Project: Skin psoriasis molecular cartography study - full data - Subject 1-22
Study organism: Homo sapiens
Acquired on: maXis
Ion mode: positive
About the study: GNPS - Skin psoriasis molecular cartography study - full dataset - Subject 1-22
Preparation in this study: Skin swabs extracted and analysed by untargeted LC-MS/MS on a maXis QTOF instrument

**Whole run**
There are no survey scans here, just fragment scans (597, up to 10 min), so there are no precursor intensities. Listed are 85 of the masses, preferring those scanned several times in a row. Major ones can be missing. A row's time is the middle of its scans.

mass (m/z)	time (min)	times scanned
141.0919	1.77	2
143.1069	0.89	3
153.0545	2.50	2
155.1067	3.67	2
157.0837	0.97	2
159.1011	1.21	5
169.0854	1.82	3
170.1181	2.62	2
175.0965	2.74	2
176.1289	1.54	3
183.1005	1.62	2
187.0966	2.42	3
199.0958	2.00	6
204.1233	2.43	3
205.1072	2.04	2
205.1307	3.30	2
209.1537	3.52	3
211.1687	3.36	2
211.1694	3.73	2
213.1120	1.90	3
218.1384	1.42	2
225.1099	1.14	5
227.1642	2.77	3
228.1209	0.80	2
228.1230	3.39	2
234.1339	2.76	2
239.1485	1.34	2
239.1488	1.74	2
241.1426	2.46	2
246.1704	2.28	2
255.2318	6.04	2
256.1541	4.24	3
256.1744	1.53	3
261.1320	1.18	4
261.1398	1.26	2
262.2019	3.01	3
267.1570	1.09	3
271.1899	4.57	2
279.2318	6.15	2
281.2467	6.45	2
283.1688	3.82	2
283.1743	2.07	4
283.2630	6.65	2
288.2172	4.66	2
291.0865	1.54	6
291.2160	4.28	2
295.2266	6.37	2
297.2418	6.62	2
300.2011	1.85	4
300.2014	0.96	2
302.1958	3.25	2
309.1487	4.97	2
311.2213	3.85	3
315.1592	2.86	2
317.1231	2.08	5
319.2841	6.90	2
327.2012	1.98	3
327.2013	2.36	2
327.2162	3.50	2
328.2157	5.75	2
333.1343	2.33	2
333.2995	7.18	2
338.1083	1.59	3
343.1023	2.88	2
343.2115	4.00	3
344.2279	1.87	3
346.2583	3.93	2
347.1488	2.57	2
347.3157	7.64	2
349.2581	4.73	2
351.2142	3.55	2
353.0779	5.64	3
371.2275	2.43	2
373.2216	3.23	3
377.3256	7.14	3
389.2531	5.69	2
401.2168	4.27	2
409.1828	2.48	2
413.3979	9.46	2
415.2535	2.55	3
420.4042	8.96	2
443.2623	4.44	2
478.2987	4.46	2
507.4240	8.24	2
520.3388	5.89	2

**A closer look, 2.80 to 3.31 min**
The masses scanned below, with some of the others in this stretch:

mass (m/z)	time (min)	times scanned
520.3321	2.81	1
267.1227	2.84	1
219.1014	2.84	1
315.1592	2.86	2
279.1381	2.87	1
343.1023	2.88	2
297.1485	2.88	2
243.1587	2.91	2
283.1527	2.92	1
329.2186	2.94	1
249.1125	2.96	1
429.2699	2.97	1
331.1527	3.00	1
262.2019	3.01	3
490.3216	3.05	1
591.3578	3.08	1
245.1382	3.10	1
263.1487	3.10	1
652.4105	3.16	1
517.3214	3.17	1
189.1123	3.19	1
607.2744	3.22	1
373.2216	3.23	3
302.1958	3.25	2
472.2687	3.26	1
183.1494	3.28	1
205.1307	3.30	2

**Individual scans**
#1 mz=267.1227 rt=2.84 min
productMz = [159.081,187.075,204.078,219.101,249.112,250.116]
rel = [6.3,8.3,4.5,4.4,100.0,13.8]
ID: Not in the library, but it fragments like Citrinin (CC1=c2c(C)c(O)c(C(=O)O)c(O)c2=COC1C) offset by +16.0313 = +CH4. Likely C14H18O5, observed as [M+H]+. The scaffold is a hypothesis.
Peak assignments: 249.112 = C14H17O4+ loss of H2O; 219.101 = C13H15O3+ loss of CH4O2; 187.075 = C12H11O2+; 159.081 = C11H11O+

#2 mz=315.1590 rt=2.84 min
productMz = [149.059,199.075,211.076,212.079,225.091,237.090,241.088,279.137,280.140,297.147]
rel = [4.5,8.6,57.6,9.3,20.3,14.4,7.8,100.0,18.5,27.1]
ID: Composition C19H23O4+; not identified further. Confidence 1.00.
Peak assignments: 297.147 = C19H21O3+ loss of H2O; 279.137 = C19H19O2+ loss of 2 H2O; 241.088 = C15H13O3+ loss of C4H10O; 237.090 = C16H13O2+; 225.091 = C15H13O2+ loss of C4H10O2; 211.076 = C14H11O2+; 199.075 = C13H11O2+; 149.059 = C9H9O2+

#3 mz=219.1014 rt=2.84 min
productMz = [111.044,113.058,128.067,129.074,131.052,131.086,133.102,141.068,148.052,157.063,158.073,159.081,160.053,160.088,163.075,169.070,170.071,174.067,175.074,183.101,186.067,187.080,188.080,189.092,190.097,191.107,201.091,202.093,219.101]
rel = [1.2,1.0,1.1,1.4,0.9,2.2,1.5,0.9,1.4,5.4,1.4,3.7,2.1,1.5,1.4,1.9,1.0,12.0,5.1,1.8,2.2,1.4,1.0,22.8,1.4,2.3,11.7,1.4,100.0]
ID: Composition C13H15O3+; not identified further. Confidence 1.00.
Peak assignments: 219.101 = C13H15O3+ precursor; 201.091 = C13H13O2+ loss of H2O; 191.107 = C12H15O2+ loss of CO; 189.092 = C12H13O2+ loss of CH2O; 174.067 = C11H10O2+•; 163.075 = C10H11O2+ loss of C3H4O; 159.081 = C11H11O+ loss of C2H4O2; 133.102 = C10H13+ loss of C3H2O3; 131.086 = C10H11+ loss of C3H4O3; 111.044 = C6H7O2+

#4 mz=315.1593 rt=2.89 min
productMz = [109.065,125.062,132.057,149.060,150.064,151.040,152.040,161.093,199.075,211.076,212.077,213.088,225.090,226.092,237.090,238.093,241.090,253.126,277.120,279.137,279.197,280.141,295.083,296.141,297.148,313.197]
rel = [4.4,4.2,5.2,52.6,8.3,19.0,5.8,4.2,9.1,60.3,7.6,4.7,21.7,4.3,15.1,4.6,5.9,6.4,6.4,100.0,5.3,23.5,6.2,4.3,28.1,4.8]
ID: [M+H]+ of C19H22O4; a weak lead is Oc1ccc2cc1Oc1ccc(cc1)CCC(O)CC(O)CC2 or something close to it. Confidence 0.50.
Possible structures for C19H22O4 [M+H]+ (probability): 0.16 Oc1ccc2cc1Oc1ccc(cc1)CCC(O)CC(O)CC2; 0.04 Oc1ccc2cc1Oc1ccc(cc1)CCCCC(O)C(O)C2 (in silico); 0.04 Oc1ccc2cc1Oc1ccc(cc1)C(O)CCCC(O)CC2; 0.03 Oc1ccc2cc1Oc1ccc(cc1)C(O)CC(O)CCCC2; 0.73 none of these
Peak assignments: 297.148 = C19H21O3+ loss of H2O; 279.137 = C19H19O2+ loss of 2 H2O; 237.090 = C16H13O2+; 225.090 = C15H13O2+ loss of C4H10O2; 211.076 = C14H11O2+; 199.075 = C13H11O2+; 151.040 = C8H7O3+; 149.060 = C9H9O2+; 109.065 = C7H9O+

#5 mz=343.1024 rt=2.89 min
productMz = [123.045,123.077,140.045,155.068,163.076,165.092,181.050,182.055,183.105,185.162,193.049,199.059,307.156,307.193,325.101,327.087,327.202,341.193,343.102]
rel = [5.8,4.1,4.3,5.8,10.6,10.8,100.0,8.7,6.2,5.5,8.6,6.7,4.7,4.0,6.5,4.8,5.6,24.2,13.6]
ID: C15H19O9+; most likely C15H18O9 as [M+H]+. No structure assigned. Confidence 0.82.
Peak assignments: 343.102 = C15H19O9+ precursor; 199.059 = C9H11O5+; 193.049 = C10H9O4+; 181.050 = C9H9O4+; 165.092 = C10H13O2+; 163.076 = C10H11O2+; 123.045 = C7H7O2+

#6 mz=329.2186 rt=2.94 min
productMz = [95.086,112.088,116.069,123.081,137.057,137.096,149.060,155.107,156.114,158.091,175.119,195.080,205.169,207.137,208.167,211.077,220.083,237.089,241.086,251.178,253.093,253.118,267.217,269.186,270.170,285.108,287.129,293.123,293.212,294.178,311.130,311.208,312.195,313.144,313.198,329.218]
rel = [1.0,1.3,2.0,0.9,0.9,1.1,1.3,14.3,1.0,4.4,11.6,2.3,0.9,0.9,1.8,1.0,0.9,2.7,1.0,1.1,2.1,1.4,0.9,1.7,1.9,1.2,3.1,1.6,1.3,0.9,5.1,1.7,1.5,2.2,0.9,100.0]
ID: C15H29N4O4+; most likely C15H28N4O4 as [M+H]+. No structure assigned. Confidence 0.97.
Peak assignments: 329.218 = C15H29N4O4+ precursor; 311.208 = C15H27N4O3+ loss of H2O; 270.170 = C14H24NO4+ loss of CH5N3; 269.186 = C14H25N2O3+ loss of CH4N2O; 267.217 = C14H27N4O+ loss of CH2O3; 208.167 = C8H22N3O3+; 207.137 = C13H19O2+; 205.169 = C13H21N2+; 175.119 = C6H15N4O2+; 156.114 = C7H14N3O+; 155.107 = C9H15O2+; 149.060 = C9H9O2+; 137.096 = C9H13O+; 137.057 = C3H9N2O4+; 123.081 = C8H11O+; 95.086 = C7H11+

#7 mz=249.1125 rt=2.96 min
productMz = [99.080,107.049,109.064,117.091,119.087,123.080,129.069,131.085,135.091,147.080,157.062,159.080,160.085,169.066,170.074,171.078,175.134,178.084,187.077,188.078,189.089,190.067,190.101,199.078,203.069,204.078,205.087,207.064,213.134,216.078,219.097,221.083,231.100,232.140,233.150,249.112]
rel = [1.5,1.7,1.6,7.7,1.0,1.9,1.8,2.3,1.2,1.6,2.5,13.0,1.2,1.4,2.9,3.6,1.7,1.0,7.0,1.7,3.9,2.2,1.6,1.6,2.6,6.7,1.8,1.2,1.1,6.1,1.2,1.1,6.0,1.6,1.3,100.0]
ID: Composition C14H17O4+; not identified further. Confidence 0.99.
Peak assignments: 249.112 = C14H17O4+ precursor; 231.100 = C14H15O3+ loss of H2O; 221.083 = C12H13O4+ loss of C2H4; 216.078 = C13H12O3+•; 207.064 = C11H11O4+ loss of C3H6; 205.087 = C12H13O3+ loss of C2H4O; 204.078 = C12H12O3+•; 203.069 = C12H11O3+ loss of C2H6O; 187.077 = C12H11O2+ loss of C2H6O2; 159.080 = C11H11O+ loss of C3H6O3; 147.080 = C10H11O+; 131.085 = C10H11+; 129.069 = C10H9+; 123.080 = C8H11O+; 119.087 = C9H11+; 117.091 = C6H13O2+; 109.064 = C7H9O+; 107.049 = C7H7O+; 99.080 = C6H11O+

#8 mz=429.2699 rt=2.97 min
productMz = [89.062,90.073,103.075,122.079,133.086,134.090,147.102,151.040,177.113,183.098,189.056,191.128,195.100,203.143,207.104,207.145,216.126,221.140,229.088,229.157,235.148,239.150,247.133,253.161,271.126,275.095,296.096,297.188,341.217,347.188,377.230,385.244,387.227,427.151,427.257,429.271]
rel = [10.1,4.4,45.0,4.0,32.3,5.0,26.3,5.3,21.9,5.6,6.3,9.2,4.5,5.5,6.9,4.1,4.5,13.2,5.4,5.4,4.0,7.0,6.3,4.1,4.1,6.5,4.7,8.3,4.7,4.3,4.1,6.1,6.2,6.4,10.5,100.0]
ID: Tentatively nonaethylene glycol monomethyl ether, COCCOCCOCCOCCOCCOCCOCCOCCOCCO (C19H40O10, [M+H]+). Confidence 0.65. Likely class: Organooxygen compounds.
Possible structures for C19H40O10 [M+H]+ (probability): 0.65 nonaethylene glycol monomethyl ether, COCCOCCOCCOCCOCCOCCOCCOCCOCCO; 0.35 none of these
Peak assignments: 429.271 = C19H41O10+ precursor; 385.244 = C17H37O9+ loss of C2H4O; 341.217 = C15H33O8+ loss of C4H8O2; 239.150 = C10H23O6+; 235.148 = C18H19+; 229.157 = C16H21O+; 221.140 = C10H21O5+; 203.143 = C14H19O+; 195.100 = C11H15O3+; 191.128 = C9H19O4+; 189.056 = C11H9O3+; 177.113 = C8H17O4+; 151.040 = C8H7O3+; 147.102 = C7H15O3+; 133.086 = C6H13O3+; 103.075 = C5H11O2+

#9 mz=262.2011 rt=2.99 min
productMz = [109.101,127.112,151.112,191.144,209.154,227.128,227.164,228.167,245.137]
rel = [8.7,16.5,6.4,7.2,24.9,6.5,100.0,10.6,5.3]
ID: C13H28NO4+; most likely C13H24O4 as [M+NH4]+. No structure assigned. Confidence 0.99.
Peak assignments: 227.164 = C13H23O3+ loss of H2O + NH3; 209.154 = C13H21O2+ loss of 2 H2O + NH3; 191.144 = C13H19O+; 151.112 = C10H15O+; 127.112 = C8H15O+; 109.101 = C8H13+

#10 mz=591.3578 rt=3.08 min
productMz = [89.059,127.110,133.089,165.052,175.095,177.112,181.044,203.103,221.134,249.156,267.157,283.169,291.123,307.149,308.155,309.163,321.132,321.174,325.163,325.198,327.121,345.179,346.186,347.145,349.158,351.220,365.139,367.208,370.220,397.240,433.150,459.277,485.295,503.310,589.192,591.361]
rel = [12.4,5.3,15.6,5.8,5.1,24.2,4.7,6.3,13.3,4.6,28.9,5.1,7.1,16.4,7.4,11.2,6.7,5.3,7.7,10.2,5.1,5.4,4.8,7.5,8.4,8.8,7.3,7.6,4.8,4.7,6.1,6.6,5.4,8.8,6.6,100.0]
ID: Ion formula probably C26H55O14+.

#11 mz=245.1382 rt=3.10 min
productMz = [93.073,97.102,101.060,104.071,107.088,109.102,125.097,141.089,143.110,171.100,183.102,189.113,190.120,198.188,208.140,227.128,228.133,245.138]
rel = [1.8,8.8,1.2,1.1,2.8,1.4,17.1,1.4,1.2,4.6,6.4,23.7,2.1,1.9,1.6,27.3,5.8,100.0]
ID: Composition C12H21O5+; not identified further. Confidence 0.96.
Peak assignments: 245.138 = C12H21O5+ precursor; 227.128 = C12H19O4+ loss of H2O; 189.113 = C9H17O4+ loss of C3H4O; 183.102 = C10H15O3+ loss of C2H6O2; 125.097 = C8H13O+; 109.102 = C8H13+; 101.060 = C5H9O2+; 97.102 = C7H13+

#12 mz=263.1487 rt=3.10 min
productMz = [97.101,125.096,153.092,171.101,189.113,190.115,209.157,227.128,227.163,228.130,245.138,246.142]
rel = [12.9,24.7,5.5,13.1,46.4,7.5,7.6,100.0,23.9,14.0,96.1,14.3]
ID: A weak lead: MG 9:1;O2, C12H22O6, [M+H]+. Confidence 0.51.
Peak assignments: 245.138 = C12H21O5+ loss of H2O; 227.128 = C12H19O4+ loss of 2 H2O; 189.113 = C9H17O4+ loss of C3H6O2; 171.101 = C9H15O3+ loss of C3H8O3; 125.096 = C8H13O+; 97.101 = C7H13+

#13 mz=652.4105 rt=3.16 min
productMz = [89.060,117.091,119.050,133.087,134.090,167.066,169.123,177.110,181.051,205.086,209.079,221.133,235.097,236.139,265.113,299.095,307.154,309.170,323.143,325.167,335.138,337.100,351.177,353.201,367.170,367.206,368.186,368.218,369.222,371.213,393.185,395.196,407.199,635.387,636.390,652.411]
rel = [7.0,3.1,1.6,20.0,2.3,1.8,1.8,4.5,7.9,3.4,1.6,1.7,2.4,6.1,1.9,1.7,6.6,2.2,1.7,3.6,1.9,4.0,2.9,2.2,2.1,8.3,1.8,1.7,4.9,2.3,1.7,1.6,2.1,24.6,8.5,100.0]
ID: Tentatively HO-PEG14-OH, OCCOCCOCCOCCOCCOCCOCCOCCOCCOCCOCCOCCOCCOCCO (C28H58O15, [M+NH4]+). Confidence 0.60.
Possible structures for C28H58O15 [M+NH4]+ (probability): 0.60 HO-PEG14-OH, OCCOCCOCCOCCOCCOCCOCCOCCOCCOCCOCCOCCOCCOCCO; 0.40 none of these
Peak assignments: 652.411 = C28H62NO15+ precursor; 635.387 = C28H59O15+ loss of NH3; 325.167 = C17H25O6+; 309.170 = C17H25O5+; 307.154 = C17H23O5+; 236.139 = C14H20O3+•; 235.097 = C13H15O4+; 221.133 = C17H17+; 205.086 = C12H13O3+; 181.051 = C9H9O4+; 169.123 = C10H17O2+; 133.087 = C6H13O3+; 119.050 = C8H7O+; 117.091 = C6H13O2+; 89.060 = C4H9O2+

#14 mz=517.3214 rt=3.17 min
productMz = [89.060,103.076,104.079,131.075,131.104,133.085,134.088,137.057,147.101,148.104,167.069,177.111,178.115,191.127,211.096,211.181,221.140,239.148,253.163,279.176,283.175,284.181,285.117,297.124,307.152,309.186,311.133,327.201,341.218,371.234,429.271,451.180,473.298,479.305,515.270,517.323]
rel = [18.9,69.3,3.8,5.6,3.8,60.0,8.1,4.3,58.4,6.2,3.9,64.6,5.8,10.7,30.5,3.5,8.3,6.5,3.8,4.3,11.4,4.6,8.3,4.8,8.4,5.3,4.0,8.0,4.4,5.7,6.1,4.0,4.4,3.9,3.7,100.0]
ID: C23H49O12+; most likely C23H48O12 as [M+H]+. No structure assigned. Confidence 0.95. Likely class: Organooxygen compounds.
Possible structures for C23H48O12 [M+H]+ (probability): 0.52 COCCOCCOCCOCCOCCOCCOCCOCCOCCOCCOCCO; 0.04 CC(O)COCCOCCOCCOCCOCCOCCOCCOCCOCCOCCO; 0.44 none of these
Peak assignments: 517.323 = C23H49O12+ precursor; 473.298 = C21H45O11+ loss of C2H4O; 429.271 = C19H41O10+ loss of C4H8O2; 341.218 = C15H33O8+; 327.201 = C14H31O8+; 285.117 = C10H21O9+; 283.175 = C12H27O7+; 279.176 = C20H23O+; 239.148 = C10H23O6+; 221.140 = C10H21O5+; 211.096 = C11H15O4+; 191.127 = C9H19O4+; 147.101 = C7H15O3+; 133.085 = C6H13O3+; 103.076 = C5H11O2+; 89.060 = C4H9O2+

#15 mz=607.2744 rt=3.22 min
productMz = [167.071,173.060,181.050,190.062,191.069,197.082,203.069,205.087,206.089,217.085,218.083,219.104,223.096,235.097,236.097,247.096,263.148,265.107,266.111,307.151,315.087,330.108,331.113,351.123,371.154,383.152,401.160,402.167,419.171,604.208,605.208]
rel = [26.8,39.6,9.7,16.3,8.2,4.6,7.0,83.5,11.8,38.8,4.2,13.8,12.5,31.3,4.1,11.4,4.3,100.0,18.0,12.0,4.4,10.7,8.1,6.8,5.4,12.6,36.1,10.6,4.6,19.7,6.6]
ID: C31H43O12+; most likely C31H42O12 as [M+H]+. No structure assigned. Confidence 0.77.
Peak assignments: 419.171 = C22H27O8+; 402.167 = C22H26O7+•; 401.160 = C22H25O7+; 383.152 = C22H23O6+; 371.154 = C14H27O11+; 331.113 = C25H15O+; 330.108 = C18H18O6+•; 315.087 = C17H15O6+; 307.151 = C24H19+; 265.107 = C14H17O5+; 263.148 = C12H23O6+; 247.096 = C14H15O4+; 235.097 = C13H15O4+; 223.096 = C12H15O4+; 217.085 = C13H13O3+; 205.087 = C12H13O3+; 203.069 = C12H11O3+; 197.082 = C10H13O4+; 190.062 = C11H10O3+•; 181.050 = C9H9O4+; 173.060 = C11H9O2+; 167.071 = C9H11O3+

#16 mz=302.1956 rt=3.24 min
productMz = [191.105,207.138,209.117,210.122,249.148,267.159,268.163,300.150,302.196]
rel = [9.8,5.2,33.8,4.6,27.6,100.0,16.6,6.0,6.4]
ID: C15H28NO5+; most likely C15H24O5 as [M+NH4]+. No structure assigned. Confidence 0.96.
Peak assignments: 302.196 = C15H28NO5+ precursor; 267.159 = C15H23O4+ loss of H2O + NH3; 249.148 = C15H21O3+ loss of 2 H2O + NH3; 209.117 = C12H17O3+; 207.138 = C13H19O2+; 191.105 = C12H15O2+

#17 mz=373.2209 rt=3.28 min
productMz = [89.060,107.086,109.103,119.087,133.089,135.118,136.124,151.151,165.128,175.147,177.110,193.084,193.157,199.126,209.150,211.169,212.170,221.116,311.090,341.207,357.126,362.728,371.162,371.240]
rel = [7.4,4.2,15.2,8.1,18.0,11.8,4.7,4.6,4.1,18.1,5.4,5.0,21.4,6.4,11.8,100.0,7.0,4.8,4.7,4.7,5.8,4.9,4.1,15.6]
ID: C19H33O7+; most likely C19H32O7 as [M+H]+. No structure assigned. A better scan would help confirm this. Confidence 0.84.
Peak assignments: 211.169 = C13H23O2+; 165.128 = C11H17O+; 135.118 = C10H15+; 119.087 = C9H11+; 107.086 = C8H11+; 89.060 = C4H9O2+

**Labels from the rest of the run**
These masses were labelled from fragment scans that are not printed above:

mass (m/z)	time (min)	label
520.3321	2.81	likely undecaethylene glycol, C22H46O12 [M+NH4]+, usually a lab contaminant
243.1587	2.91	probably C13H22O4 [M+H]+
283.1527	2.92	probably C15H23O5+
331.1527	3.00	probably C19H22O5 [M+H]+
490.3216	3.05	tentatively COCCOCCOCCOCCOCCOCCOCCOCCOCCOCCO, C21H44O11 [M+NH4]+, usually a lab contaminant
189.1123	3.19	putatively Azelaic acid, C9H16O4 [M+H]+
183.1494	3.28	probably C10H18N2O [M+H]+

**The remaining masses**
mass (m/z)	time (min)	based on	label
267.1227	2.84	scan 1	probably C14H18O5 [M+H]+
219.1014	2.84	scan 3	C13H15O3+
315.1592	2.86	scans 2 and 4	tentatively Oc1ccc2cc1Oc1ccc(cc1)CCC(O)CC(O)CC2 or an isomer, C19H22O4 [M+H]+
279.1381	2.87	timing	probably [M+H-2H2O]+ of the molecule that gives 315.1592 (tentatively Oc1ccc2cc1Oc1ccc(cc1)CCC(O)CC(O)CC2 or an isomer)
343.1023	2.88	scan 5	probably C15H18O9 [M+H]+
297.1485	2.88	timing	probably [M+H-H2O]+ of the molecule that gives 315.1592 (tentatively Oc1ccc2cc1Oc1ccc(cc1)CCC(O)CC(O)CC2 or an isomer)
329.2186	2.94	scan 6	probably C15H28N4O4 [M+H]+
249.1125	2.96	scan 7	C14H17O4+
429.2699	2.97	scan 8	tentatively nonaethylene glycol monomethyl ether, C19H40O10 [M+H]+, usually a lab contaminant
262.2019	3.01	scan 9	probably C13H24O4 [M+NH4]+
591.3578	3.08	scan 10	tentatively C26H55O14+
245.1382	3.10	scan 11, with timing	probably [M+H-H2O]+ of the molecule that gives 263.1487 (tentatively MG 9:1;O2)
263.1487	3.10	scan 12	tentatively MG 9:1;O2, C12H22O6 [M+H]+
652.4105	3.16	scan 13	tentatively HO-PEG14-OH, C28H58O15 [M+NH4]+, usually a lab contaminant
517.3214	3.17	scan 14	probably C23H48O12 [M+H]+
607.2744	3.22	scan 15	probably C31H42O12 [M+H]+
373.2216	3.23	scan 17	probably C19H32O7 [M+H]+
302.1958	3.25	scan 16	probably C15H24O5 [M+NH4]+
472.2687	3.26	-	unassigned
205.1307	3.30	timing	probably [M+Na]+ of the molecule that gives 183.1494 (C10H18N2O)

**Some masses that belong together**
- At 2.86 min, 3 masses probably come from one molecule, tentatively Oc1ccc2cc1Oc1ccc(cc1)CCC(O)CC(O)CC2 or an isomer (C19H22O4): 315.1592 [M+H]+, 297.1485 [M+H-H2O]+ and 279.1381 [M+H-2H2O]+.
- At 3.10 min, 2 masses probably come from one molecule, tentatively MG 9:1;O2 (C12H22O6): 263.1487 [M+H]+ and 245.1382 [M+H-H2O]+.
- At 3.28 min, 2 masses probably come from one molecule, C10H18N2O: 183.1494 [M+H]+ and 205.1307 [M+Na]+.